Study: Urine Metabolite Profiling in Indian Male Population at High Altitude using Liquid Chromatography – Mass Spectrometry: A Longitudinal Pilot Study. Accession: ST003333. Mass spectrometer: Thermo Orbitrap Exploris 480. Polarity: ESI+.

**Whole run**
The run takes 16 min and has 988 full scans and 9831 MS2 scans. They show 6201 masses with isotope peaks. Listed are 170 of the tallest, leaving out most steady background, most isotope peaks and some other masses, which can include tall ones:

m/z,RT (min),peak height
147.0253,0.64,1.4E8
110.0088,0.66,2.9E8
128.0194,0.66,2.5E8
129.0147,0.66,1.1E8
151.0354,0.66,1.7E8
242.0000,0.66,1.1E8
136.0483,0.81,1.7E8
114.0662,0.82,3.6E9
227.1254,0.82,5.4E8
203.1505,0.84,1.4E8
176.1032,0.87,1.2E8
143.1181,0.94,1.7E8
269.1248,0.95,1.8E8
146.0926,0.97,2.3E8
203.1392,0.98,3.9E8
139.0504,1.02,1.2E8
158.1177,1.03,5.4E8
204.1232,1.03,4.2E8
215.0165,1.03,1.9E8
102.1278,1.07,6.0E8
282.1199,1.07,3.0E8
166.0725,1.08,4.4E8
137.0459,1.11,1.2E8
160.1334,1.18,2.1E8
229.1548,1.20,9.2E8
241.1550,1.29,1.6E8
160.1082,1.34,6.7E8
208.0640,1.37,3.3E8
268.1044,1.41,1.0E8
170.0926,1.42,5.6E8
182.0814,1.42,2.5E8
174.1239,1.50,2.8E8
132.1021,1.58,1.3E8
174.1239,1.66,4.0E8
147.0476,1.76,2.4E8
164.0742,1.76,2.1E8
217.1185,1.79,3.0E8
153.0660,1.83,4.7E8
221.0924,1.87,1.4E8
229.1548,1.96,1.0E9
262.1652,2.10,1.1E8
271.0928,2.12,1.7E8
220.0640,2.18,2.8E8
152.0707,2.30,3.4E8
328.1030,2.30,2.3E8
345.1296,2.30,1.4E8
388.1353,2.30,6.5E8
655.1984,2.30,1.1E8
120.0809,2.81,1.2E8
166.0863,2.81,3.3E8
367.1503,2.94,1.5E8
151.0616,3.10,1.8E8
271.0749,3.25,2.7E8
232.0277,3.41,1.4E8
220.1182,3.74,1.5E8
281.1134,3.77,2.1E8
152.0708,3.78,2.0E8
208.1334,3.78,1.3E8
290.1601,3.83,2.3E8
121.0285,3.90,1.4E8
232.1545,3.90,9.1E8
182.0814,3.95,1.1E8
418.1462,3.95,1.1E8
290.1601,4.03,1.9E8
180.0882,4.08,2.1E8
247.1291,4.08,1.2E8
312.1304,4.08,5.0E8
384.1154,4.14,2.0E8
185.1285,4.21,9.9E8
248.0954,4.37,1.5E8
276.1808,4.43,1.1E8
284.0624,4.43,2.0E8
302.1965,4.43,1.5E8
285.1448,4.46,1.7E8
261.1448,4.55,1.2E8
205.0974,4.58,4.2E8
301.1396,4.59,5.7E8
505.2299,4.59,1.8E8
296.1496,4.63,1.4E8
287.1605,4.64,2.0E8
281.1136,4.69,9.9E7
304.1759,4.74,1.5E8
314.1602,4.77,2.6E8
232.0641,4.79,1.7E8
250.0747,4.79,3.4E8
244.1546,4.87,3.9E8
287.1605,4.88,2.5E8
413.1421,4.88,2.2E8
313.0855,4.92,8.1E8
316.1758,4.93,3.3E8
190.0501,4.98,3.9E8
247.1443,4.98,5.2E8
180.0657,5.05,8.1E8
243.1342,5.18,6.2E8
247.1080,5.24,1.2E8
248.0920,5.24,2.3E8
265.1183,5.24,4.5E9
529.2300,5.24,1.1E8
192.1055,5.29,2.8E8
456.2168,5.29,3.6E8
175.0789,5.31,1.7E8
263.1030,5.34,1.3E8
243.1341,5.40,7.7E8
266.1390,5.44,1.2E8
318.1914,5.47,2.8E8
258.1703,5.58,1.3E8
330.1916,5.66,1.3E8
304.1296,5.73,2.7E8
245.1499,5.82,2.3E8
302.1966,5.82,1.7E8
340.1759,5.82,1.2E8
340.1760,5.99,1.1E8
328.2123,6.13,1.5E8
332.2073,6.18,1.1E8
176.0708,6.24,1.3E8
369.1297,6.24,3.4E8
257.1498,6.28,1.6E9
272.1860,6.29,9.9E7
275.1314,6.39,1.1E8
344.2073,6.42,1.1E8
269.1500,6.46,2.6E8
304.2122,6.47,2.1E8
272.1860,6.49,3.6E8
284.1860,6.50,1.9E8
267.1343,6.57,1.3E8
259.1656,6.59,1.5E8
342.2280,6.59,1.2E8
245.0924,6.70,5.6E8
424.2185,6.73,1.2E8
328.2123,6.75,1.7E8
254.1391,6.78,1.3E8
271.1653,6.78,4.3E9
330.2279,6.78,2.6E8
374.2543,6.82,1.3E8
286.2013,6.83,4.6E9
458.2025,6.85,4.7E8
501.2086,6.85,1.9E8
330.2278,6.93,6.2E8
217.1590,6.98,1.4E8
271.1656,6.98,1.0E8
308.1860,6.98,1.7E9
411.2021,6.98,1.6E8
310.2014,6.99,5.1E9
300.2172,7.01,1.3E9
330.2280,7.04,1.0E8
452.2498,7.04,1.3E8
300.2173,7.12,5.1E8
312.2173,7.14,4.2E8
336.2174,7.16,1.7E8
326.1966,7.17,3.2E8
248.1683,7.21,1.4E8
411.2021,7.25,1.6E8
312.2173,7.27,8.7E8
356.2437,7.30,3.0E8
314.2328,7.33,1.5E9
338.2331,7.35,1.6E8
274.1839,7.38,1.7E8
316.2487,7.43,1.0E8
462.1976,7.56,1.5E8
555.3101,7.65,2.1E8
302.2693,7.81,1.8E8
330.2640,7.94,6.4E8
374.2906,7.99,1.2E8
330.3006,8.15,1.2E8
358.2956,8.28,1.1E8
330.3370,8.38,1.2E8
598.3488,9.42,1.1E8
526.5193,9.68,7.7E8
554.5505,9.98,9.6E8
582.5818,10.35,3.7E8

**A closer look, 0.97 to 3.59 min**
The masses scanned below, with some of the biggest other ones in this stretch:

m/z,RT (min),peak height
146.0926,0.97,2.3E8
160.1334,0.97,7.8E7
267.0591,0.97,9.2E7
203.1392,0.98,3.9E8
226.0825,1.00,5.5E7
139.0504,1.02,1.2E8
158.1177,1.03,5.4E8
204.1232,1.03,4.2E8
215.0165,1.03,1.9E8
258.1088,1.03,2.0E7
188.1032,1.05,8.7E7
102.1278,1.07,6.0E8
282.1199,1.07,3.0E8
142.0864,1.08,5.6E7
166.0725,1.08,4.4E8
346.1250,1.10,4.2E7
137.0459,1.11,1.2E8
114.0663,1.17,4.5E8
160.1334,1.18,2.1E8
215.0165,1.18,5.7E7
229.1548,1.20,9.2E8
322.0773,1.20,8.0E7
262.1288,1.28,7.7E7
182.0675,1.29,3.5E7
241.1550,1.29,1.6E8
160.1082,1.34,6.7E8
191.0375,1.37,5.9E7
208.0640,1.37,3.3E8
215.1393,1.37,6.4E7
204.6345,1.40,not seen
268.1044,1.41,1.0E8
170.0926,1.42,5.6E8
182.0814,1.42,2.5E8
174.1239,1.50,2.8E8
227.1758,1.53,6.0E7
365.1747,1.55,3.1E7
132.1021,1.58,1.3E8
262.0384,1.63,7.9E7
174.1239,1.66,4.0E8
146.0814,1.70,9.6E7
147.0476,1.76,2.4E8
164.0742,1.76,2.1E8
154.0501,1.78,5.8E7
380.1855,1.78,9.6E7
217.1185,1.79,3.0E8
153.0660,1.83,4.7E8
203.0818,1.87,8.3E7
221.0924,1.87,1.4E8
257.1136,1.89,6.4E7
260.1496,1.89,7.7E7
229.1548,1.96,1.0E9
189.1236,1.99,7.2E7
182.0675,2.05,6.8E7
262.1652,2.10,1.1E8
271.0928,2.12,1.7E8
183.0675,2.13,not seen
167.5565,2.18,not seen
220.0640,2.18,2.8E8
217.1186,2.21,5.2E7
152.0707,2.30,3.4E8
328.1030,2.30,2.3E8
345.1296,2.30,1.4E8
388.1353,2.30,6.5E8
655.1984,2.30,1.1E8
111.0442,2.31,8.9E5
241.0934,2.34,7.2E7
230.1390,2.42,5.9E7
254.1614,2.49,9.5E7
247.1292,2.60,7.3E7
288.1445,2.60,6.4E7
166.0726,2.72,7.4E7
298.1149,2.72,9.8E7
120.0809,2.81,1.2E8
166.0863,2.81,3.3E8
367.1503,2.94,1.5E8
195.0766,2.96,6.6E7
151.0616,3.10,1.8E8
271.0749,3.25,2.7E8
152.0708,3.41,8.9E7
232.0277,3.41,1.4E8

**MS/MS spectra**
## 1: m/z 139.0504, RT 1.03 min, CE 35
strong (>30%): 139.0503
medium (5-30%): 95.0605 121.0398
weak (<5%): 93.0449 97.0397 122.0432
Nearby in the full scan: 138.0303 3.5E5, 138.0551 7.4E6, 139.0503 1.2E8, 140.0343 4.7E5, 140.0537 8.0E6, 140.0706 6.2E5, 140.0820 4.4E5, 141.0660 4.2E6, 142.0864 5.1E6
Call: Fragment formulas: 121.0398 C6H5N2O+, 95.0605 C5H7N2+, 93.0449 C5H5N2+. Urocanic acid, C6H6N2O2, [M+H]+, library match (level 2). SMILES c1(C=CC(=O)O)c[nH]cn1. Belongs to Azoles.

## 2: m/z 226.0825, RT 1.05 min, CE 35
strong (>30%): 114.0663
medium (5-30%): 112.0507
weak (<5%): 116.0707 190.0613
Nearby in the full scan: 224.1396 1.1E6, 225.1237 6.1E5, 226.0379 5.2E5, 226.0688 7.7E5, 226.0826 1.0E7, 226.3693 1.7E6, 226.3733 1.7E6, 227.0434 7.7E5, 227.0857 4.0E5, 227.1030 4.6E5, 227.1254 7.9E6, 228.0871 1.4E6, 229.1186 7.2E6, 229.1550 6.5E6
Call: C9H12N3O4+; most likely C9H11N3O4 as [M+H]+. No structure assigned. Confidence 0.79.
Ranked candidates for C9H11N3O4 [M+H]+:
  Ancitabine, N=c1ccn2c(n1)OC1C(O)C(CO)OC12, p=0.27
  3'-deoxy-3',4'-didehydro-cytidine, Nc1ccn(C2OC(CO)=CC2O)c(=O)n1, p=0.14
  N=c1ccn2c(n1)OCC1C(O)C(O)OC12, p=0.11
  none of these, p=0.48

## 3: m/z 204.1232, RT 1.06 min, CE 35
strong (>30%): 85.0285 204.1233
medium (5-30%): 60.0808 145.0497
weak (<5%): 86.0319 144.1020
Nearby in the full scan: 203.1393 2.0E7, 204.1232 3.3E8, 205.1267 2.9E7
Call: [M]+ of Acetylcarnitine (C9H18NO4); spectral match. CC(=O)OC(CC(=O)O)C[N+](C)(C)C In shorthand, CAR 2:0.

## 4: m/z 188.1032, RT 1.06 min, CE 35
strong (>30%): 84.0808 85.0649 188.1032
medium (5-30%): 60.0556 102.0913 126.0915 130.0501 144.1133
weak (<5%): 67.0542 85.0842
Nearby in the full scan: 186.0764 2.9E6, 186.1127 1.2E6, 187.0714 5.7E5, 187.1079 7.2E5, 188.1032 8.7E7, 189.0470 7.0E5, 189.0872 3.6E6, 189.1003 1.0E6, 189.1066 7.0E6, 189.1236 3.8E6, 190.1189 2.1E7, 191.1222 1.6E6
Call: Composition C7H14N3O3+; not identified further. Confidence 1.00.
Ranked candidates for C7H13N3O3 [M+H]+:
  5-guanidino-3-methyl-2-oxopentanoic acid, CC(CCNC(=N)N)C(=O)C(=O)O, p=0.16
  6-(diaminomethylideneamino)-2-oxohexanoic acid, NC(N)=NCCCCC(=O)C(=O)O, p=0.11
  none of these, p=0.73

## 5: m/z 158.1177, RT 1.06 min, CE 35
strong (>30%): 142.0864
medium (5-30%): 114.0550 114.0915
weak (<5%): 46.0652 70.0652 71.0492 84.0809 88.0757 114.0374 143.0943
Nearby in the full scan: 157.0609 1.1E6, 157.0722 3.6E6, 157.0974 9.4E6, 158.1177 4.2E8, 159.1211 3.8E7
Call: Composition C8H16NO2+; not identified further. Confidence 1.00.
Ranked candidates for C8H16NO2 [M]+:
  methyl (2S)-1,1-dimethylpyrrolidin-1-ium-2-carboxylate, COC(=O)C1CCC[N+]1(C)C, p=0.18
  none of these, p=0.82

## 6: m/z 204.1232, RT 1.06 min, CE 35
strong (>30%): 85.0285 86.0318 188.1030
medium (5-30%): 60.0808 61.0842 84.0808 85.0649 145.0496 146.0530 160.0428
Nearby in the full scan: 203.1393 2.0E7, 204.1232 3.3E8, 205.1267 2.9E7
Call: Composition C9H18NO4+; not identified further. Confidence 1.00. Class: Fatty Acyls.

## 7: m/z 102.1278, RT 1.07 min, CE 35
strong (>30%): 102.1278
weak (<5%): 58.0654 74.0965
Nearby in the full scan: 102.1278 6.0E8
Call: Mass differences fit C2H4 to 74.0965. C6H16N+; most likely C6H15N as [M+H]+. No structure assigned. Confidence 0.91. Class: Organonitrogen compounds.
Ranked candidates for C6H15N [M+H]+:
  Triethylamine, CCN(CC)CC, p=0.45
  none of these, p=0.55

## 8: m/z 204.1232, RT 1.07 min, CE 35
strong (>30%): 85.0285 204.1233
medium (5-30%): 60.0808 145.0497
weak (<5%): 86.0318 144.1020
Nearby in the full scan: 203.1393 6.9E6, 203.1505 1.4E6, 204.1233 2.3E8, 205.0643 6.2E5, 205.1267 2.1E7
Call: Acetylcarnitine, C9H18NO4, [M]+, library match (level 2). SMILES CC(=O)OC(CC(=O)O)C[N+](C)(C)C. Class: Lipids and lipid-like molecules / Fatty Acyls.

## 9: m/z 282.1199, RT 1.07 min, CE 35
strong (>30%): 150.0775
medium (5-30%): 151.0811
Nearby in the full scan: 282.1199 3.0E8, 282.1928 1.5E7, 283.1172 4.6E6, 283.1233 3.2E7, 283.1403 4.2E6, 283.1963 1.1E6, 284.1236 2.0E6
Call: Composition C11H16N5O4+; not identified further. Confidence 0.92.

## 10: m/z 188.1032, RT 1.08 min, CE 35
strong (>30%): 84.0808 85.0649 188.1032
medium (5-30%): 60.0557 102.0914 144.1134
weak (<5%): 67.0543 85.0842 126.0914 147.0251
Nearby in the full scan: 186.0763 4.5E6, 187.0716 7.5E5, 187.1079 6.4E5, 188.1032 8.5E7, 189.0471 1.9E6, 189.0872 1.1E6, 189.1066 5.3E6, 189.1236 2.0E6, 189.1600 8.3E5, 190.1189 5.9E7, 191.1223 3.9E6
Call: Assigned ions: 85.0649 C5H9O+, 84.0808 C5H10N+. Composition C7H14N3O3+; not identified further. Confidence 1.00. Class: Carboxylic acids and derivatives.
Ranked candidates for C7H13N3O3 [M+H]+:
  5-guanidino-3-methyl-2-oxopentanoic acid, CC(CCNC(=N)N)C(=O)C(=O)O, p=0.16
  6-(diaminomethylideneamino)-2-oxohexanoic acid, NC(N)=NCCCCC(=O)C(=O)O, p=0.11
  none of these, p=0.73

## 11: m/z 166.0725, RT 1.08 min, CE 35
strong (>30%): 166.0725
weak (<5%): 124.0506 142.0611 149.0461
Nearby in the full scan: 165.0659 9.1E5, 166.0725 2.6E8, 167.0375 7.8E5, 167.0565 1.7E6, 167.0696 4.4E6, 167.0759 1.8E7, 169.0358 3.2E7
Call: Mass differences fit NH3 to 149.0461. Fragment formulas: 149.0461 C6H5N4O+, 124.0506 C5H6N3O+. C6H8N5O+; most likely C6H7N5O as [M+H]+. No structure assigned. Confidence 0.83.
Ranked candidates for C6H7N5O [M+H]+:
  7-MeG, Cn1cnc2nc(N)nc(O)c21, p=0.36
  9-Methylguanine, Cn1cnc2c(O)nc(N)nc21, p=0.07
  1-Methylguanine, Cn1c(N)nc2nc[nH]c2c1=O, p=0.04
  2-Pyrazinoylguanidine, NC(N)=NC(=O)c1cnccn1, p=0.03
  none of these, p=0.50

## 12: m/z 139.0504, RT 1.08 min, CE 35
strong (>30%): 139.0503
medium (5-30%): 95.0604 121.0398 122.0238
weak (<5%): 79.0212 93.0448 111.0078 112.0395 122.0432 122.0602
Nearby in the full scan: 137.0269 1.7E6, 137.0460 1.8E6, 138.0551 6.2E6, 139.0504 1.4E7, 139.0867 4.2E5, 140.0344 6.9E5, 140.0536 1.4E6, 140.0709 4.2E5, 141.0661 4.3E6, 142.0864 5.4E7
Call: C6H7N2O2+; most likely C6H6N2O2 as [M+H]+. No structure assigned. Confidence 0.99.
Ranked candidates for C6H6N2O2 [M+H]+:
  2-aminonicotinic acid, Nc1ncccc1C(=O)O, p=0.04
  6-aminonicotinic acid, Nc1ccc(C(=O)O)cn1, p=0.04
  1H-1,3-diazepine-5-carboxylic acid, O=C(O)C1=CN=CNC=C1, p=0.04
  none of these, p=0.88

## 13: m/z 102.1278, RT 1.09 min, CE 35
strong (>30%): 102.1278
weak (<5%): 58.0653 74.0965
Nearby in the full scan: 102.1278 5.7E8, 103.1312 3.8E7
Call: Mass differences fit C2H4 to 74.0965. C6H16N+; most likely C6H15N as [M+H]+. No structure assigned. Confidence 0.91. Class: Organonitrogen compounds.
Ranked candidates for C6H15N [M+H]+:
  Triethylamine, CCN(CC)CC, p=0.45
  none of these, p=0.55

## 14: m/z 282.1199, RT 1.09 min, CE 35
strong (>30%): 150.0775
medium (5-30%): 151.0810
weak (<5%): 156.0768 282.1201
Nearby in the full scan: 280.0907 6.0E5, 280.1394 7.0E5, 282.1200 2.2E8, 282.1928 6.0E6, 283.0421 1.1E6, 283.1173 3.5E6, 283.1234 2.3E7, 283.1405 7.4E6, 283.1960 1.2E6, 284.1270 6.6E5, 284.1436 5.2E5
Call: Composition C11H16N5O4+; not identified further. Confidence 0.99.

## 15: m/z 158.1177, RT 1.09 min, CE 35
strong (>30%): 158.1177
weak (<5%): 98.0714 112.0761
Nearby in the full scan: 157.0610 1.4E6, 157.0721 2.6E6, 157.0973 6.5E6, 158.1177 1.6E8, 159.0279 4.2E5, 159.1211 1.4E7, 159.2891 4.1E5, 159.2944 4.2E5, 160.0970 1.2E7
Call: Mass differences fit C2H6O to 112.0761. Best ion formula, uncertain: C8H16NO2+.

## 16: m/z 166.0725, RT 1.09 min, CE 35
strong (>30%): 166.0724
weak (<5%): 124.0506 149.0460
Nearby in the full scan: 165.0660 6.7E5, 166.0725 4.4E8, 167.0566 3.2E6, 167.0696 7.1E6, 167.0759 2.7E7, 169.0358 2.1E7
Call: Mass differences fit NH3 to 149.0460. C6H8N5O+; most likely C6H7N5O as [M+H]+. No structure assigned. Confidence 0.98.
Ranked candidates for C6H7N5O [M+H]+:
  7-MeG, Cn1cnc2nc(N)nc(O)c21, p=0.36
  9-Methylguanine, Cn1cnc2c(O)nc(N)nc21, p=0.12
  none of these, p=0.52

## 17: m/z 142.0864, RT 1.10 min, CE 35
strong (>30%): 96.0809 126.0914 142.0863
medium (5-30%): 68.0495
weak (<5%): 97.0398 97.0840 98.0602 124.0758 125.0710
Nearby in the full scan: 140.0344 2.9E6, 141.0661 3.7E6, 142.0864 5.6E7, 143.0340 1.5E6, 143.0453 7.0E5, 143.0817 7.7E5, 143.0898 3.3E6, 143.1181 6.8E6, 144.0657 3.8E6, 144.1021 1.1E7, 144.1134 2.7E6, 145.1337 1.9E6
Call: Mass differences fit CH2O2 to 96.0809. Composition C7H12NO2+; not identified further.

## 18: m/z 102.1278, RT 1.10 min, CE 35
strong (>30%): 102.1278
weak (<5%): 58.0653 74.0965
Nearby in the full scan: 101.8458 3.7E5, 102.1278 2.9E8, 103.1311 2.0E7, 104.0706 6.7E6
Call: Mass differences fit C2H4 to 74.0965. Fragments: 74.0965 C4H12N+, 58.0653 C3H8N+. C6H16N+; most likely C6H15N as [M+H]+. No structure assigned. Confidence 0.91. Class: Organonitrogen compounds.
Ranked candidates for C6H15N [M+H]+:
  Triethylamine, CCN(CC)CC, p=0.45
  none of these, p=0.55

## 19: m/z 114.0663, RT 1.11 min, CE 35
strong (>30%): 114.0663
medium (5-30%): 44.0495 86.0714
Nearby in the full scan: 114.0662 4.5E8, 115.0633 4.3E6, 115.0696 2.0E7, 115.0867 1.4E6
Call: Mass differences fit CO to 86.0714. Likely Creatinine, CN1CC(=O)NC1=N (C4H7N3O, [M+H]+). Confidence 0.85.
Ranked candidates for C4H7N3O [M+H]+:
  Creatinine, CN1CC(=O)NC1=N, p=0.85
  none of these, p=0.15

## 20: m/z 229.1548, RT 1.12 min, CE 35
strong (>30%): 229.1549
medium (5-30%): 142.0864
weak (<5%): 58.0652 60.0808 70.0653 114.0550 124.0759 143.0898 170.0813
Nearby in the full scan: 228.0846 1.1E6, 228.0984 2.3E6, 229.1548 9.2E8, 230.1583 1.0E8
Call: Peaks explained: 142.0864 C7H12NO2+, 70.0653 C4H8N+. Likely Tmap, CC(C(=O)N1CCCC1C(=O)[O-])[N+](C)(C)C (C11H21N2O3, [M]+). Confidence 0.71.
Ranked candidates for C11H20N2O3 [M]+:
  Tmap, CC(C(=O)N1CCCC1C(=O)[O-])[N+](C)(C)C, p=0.71
  none of these, p=0.29

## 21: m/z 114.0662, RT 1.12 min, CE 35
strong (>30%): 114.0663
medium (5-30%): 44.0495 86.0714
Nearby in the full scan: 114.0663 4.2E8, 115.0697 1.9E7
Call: Mass differences fit CO to 86.0714. Likely Creatinine, CN1CC(=O)NC1=N (C4H7N3O, [M+H]+). Confidence 0.85.
Ranked candidates for C4H7N3O [M+H]+:
  Creatinine, CN1CC(=O)NC1=N, p=0.85
  none of these, p=0.15

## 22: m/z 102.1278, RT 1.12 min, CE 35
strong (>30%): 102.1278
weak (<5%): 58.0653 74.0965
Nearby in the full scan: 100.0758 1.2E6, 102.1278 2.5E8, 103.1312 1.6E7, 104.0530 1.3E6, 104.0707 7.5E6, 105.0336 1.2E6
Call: Mass differences fit C2H4 to 74.0965. C6H16N+; most likely C6H15N as [M+H]+. No structure assigned. Confidence 0.91. Class: Organonitrogen compounds.
Ranked candidates for C6H15N [M+H]+:
  Triethylamine, CCN(CC)CC, p=0.45
  none of these, p=0.55

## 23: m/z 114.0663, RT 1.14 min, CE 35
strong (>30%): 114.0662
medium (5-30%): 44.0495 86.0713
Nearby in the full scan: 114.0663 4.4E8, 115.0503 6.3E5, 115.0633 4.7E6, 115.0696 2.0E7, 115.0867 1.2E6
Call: Mass differences fit CO to 86.0713. Fragment formulas: 86.0713 C3H8N3+, 44.0495 C2H6N+. Likely Creatinine, CN1CC(=O)NC1=N (C4H7N3O, [M+H]+). Confidence 0.85.
Ranked candidates for C4H7N3O [M+H]+:
  Creatinine, CN1CC(=O)NC1=N, p=0.85
  none of these, p=0.15

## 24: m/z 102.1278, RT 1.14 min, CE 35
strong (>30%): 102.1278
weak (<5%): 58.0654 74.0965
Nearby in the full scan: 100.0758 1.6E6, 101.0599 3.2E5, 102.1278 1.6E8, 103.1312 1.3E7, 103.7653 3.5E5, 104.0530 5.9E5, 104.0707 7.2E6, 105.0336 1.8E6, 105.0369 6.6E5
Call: Mass differences fit C2H4 to 74.0965. Fragments: 74.0965 C4H12N+, 58.0654 C3H8N+. C6H16N+; most likely C6H15N as [M+H]+. No structure assigned. Confidence 0.91. Class: Organonitrogen compounds.
Ranked candidates for C6H15N [M+H]+:
  Triethylamine, CCN(CC)CC, p=0.45
  none of these, p=0.55

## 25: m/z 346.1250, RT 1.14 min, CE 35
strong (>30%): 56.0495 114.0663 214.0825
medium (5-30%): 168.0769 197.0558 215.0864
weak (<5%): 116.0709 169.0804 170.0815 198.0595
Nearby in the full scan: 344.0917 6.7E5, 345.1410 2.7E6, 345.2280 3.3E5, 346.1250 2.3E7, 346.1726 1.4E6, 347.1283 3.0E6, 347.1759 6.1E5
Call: Mass differences fit C5H8O4 to 214.0825. Assigned product ions: 214.0825 C8H12N3O4+, 197.0558 C8H9N2O4+, 168.0769 C7H10N3O2+, 114.0663 C4H8N3O+, 56.0495 C3H6N+. [M+H]+ of C13H19N3O8; best candidate, uncertain: 3-(3-amino-3-carboxypropyl)uridine, NC(CCn1c(=O)ccn(C2OC(CO)C(O)C2O)c1=O)C(=O)O. Confidence 0.64.
Ranked candidates for C13H19N3O8 [M+H]+:
  3-(3-amino-3-carboxypropyl)uridine, NC(CCn1c(=O)ccn(C2OC(CO)C(O)C2O)c1=O)C(=O)O, p=0.64
  none of these, p=0.36

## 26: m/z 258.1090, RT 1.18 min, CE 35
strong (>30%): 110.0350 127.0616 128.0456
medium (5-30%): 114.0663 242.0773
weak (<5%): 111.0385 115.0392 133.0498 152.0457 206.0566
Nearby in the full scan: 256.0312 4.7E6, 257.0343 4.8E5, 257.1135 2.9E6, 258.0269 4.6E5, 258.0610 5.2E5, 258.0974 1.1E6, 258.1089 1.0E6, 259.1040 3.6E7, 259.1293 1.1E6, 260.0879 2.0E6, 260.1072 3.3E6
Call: Small ions: 114.0663 C4H8N3O+, 110.0350 C4H4N3O+. The spectrum may be mixed.

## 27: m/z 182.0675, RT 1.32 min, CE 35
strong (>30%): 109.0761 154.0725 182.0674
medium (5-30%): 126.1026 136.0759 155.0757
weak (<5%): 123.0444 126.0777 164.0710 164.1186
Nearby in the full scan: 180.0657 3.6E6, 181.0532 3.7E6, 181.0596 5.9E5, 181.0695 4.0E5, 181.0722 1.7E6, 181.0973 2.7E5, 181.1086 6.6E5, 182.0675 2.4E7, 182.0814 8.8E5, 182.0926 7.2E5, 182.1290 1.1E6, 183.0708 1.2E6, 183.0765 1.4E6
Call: Mass differences fit CO to 154.0725. Best ion formula, uncertain: C6H8N5O2+. Confidence 0.54.

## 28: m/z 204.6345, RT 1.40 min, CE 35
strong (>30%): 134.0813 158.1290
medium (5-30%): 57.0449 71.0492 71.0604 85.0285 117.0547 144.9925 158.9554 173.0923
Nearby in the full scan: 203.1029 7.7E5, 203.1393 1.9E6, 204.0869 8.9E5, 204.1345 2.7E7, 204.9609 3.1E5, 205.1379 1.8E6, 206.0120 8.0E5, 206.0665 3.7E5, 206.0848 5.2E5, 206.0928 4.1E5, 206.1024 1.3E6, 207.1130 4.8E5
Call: Unassigned.

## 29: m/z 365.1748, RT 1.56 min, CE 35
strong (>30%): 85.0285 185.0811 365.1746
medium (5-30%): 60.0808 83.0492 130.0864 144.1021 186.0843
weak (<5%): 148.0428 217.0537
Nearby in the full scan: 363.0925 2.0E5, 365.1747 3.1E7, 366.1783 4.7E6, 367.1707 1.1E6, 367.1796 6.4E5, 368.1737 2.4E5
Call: Fragments: 185.0811 C9H13O4+, 85.0285 C4H5O2+. C15H29N2O6S+; most likely C15H28N2O6S as [M+H]+. No structure assigned. Confidence 0.72.
Ranked candidates for C15H28N2O6S [M+H]+:
  CC(SCC(N)C(=O)O)C(C)C(=O)OC(CC(=O)[O-])C[N+](C)(C)C (in silico), p=0.12
  none of these, p=0.88

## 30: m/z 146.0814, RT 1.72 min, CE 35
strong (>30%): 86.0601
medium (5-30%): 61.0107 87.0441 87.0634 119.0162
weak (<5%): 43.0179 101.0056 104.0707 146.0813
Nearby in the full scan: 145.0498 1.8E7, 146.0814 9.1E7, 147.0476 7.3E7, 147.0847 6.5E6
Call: Mass differences fit C2H4O2 to 86.0601. Fragments: 87.0441 C4H7O2+, 86.0601 C4H8NO+, 43.0179 C2H3O+. Likely 4-acetamidobutanoate, CC(=O)NCCCC(=O)O (C6H11NO3, [M+H]+). Confidence 0.74.
Ranked candidates for C6H11NO3 [M+H]+:
  4-acetamidobutanoate, CC(=O)NCCCC(=O)O, p=0.74
  none of these, p=0.26

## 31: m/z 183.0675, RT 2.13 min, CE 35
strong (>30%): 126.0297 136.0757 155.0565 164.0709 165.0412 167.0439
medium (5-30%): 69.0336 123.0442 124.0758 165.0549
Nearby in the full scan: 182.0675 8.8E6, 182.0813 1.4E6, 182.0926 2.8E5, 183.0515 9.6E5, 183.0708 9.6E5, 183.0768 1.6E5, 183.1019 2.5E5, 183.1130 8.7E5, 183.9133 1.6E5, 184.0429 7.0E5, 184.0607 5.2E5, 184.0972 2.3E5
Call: Unassigned.

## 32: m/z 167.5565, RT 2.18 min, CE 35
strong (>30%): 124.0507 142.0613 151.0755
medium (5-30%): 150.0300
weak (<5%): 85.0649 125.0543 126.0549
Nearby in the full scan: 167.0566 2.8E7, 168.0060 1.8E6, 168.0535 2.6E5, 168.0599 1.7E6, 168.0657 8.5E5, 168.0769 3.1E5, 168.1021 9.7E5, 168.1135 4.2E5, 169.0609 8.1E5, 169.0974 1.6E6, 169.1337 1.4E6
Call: Unassigned.

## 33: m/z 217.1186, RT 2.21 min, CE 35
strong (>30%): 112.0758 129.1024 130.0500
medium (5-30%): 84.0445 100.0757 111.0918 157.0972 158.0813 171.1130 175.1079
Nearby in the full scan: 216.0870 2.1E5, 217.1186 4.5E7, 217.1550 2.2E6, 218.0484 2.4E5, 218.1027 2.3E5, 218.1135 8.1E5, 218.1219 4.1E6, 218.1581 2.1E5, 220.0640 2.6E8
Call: Mass differences fit C2H2O to 175.1079, CH2O2 to 171.1130, C2H4O2 to 157.0972. Assigned product ions: 175.1079 C7H15N2O3+, 130.0500 C5H8NO3+, 129.1024 C6H13N2O+, 112.0758 C6H10NO+. [M+H]+ of C9H16N2O4; best candidate, uncertain: N-acetyltheanine, CCNC(=O)CCC(NC(C)=O)C(=O)O. Confidence 0.52. Class: Carboxylic acids and derivatives.
Ranked candidates for C9H16N2O4 [M+H]+:
  N-acetyltheanine, CCNC(=O)CCC(NC(C)=O)C(=O)O, p=0.52
  none of these, p=0.48

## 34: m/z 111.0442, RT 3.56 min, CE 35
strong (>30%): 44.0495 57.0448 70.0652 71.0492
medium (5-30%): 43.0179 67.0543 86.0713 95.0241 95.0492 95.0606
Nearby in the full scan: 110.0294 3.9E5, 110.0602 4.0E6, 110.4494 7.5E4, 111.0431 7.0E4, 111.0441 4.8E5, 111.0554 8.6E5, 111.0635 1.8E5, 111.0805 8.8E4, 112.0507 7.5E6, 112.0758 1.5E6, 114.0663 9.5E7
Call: Small ions: 95.0492 C6H7O+, 95.0241 C4H3N2O+, 71.0492 C4H7O+, 67.0543 C5H7+, 57.0448 C2H5N2+. The spectrum may be mixed.

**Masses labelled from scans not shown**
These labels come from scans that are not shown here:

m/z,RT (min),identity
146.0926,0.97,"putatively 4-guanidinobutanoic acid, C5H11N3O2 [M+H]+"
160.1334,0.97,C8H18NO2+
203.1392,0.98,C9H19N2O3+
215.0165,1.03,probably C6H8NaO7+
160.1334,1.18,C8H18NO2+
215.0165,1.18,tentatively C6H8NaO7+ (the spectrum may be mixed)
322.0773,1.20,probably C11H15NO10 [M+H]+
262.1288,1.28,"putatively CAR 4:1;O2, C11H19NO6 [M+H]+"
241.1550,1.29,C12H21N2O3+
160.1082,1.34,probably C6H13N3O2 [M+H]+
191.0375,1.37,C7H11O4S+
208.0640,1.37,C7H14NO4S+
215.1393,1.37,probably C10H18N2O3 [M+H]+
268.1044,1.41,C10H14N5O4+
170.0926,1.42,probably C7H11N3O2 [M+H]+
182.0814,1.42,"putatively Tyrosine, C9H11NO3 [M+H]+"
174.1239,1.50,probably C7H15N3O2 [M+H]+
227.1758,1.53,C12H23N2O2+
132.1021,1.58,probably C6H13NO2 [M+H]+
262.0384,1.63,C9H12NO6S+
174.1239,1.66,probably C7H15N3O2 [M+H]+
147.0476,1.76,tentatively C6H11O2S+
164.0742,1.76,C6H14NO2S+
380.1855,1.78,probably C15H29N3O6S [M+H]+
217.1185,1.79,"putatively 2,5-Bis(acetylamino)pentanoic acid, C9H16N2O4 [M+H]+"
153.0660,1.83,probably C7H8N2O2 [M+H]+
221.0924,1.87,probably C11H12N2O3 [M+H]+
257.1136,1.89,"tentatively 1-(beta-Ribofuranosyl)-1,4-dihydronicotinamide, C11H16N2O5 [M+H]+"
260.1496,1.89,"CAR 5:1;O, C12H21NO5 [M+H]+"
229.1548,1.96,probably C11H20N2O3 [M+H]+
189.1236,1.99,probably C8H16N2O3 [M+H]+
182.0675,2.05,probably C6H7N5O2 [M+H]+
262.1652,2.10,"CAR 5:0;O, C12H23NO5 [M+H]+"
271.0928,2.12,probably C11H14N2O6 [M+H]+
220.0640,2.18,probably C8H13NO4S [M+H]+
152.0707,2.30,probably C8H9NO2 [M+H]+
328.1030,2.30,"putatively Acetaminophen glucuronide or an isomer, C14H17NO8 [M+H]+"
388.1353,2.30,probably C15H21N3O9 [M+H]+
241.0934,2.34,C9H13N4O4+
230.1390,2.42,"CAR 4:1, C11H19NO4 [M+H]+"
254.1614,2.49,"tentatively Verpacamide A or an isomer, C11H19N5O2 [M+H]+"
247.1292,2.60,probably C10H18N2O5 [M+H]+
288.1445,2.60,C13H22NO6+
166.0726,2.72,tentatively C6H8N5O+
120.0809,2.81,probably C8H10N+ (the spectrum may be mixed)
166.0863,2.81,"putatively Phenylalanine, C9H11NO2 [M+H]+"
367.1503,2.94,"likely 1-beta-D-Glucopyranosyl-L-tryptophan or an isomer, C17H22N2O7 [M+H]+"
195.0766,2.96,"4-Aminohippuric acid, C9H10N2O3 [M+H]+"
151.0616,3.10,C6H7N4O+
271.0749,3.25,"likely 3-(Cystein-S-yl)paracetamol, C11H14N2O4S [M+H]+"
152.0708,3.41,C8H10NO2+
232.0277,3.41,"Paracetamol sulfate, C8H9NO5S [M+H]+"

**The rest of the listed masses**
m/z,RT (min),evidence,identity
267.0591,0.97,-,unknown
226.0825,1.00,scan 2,probably C9H11N3O4 [M+H]+
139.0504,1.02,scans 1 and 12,"putatively Urocanic acid, C6H6N2O2 [M+H]+"
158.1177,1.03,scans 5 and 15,C8H16NO2+
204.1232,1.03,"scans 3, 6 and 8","putatively Acetylcarnitine, C9H18NO4 [M]+"
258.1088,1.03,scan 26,unknown
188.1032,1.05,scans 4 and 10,C7H14N3O3+
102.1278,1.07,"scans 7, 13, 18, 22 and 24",probably C6H15N [M+H]+
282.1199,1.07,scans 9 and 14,C11H16N5O4+
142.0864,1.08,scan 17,probably C7H12NO2+
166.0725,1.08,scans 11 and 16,probably C6H7N5O [M+H]+
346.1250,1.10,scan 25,"tentatively 3-(3-amino-3-carboxypropyl)uridine, C13H19N3O8 [M+H]+"
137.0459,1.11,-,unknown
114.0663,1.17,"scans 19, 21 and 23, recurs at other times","likely Creatinine, C4H7N3O [M+H]+ (perhaps background, or a peak's tail)"
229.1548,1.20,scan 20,"likely Tmap, C11H21N2O3 [M]+"
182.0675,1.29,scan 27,tentatively C6H8N5O2+
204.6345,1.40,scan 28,unknown
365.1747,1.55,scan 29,probably C15H28N2O6S [M+H]+
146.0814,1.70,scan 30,"likely 4-acetamidobutanoate, C6H11NO3 [M+H]+"
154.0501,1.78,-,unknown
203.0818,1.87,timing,probably [M+H-H2O]+ of the molecule that gives 221.0924 (C11H12N2O3)
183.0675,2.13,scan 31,unknown
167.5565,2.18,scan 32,unknown
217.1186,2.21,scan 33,"tentatively N-acetyltheanine, C9H16N2O4 [M+H]+"
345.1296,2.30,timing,probably [M+NH4]+ of the molecule that gives 328.1030 (putatively Acetaminophen glucuronide or an isomer)
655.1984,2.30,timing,probably [2M+H]+ of the molecule that gives 328.1030 (putatively Acetaminophen glucuronide or an isomer)
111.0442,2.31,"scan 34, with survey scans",probably an isotope peak of 108.0445
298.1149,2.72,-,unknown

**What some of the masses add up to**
- At 1.87 min, 2 masses probably come from one molecule, C11H12N2O3: 221.0924 [M+H]+ and 203.0818 [M+H-H2O]+.
- At 2.30 min, 3 masses probably come from one molecule, putatively Acetaminophen glucuronide or an isomer (C14H17NO8): 328.1030 [M+H]+, 345.1296 [M+NH4]+ and 655.1984 [2M+H]+.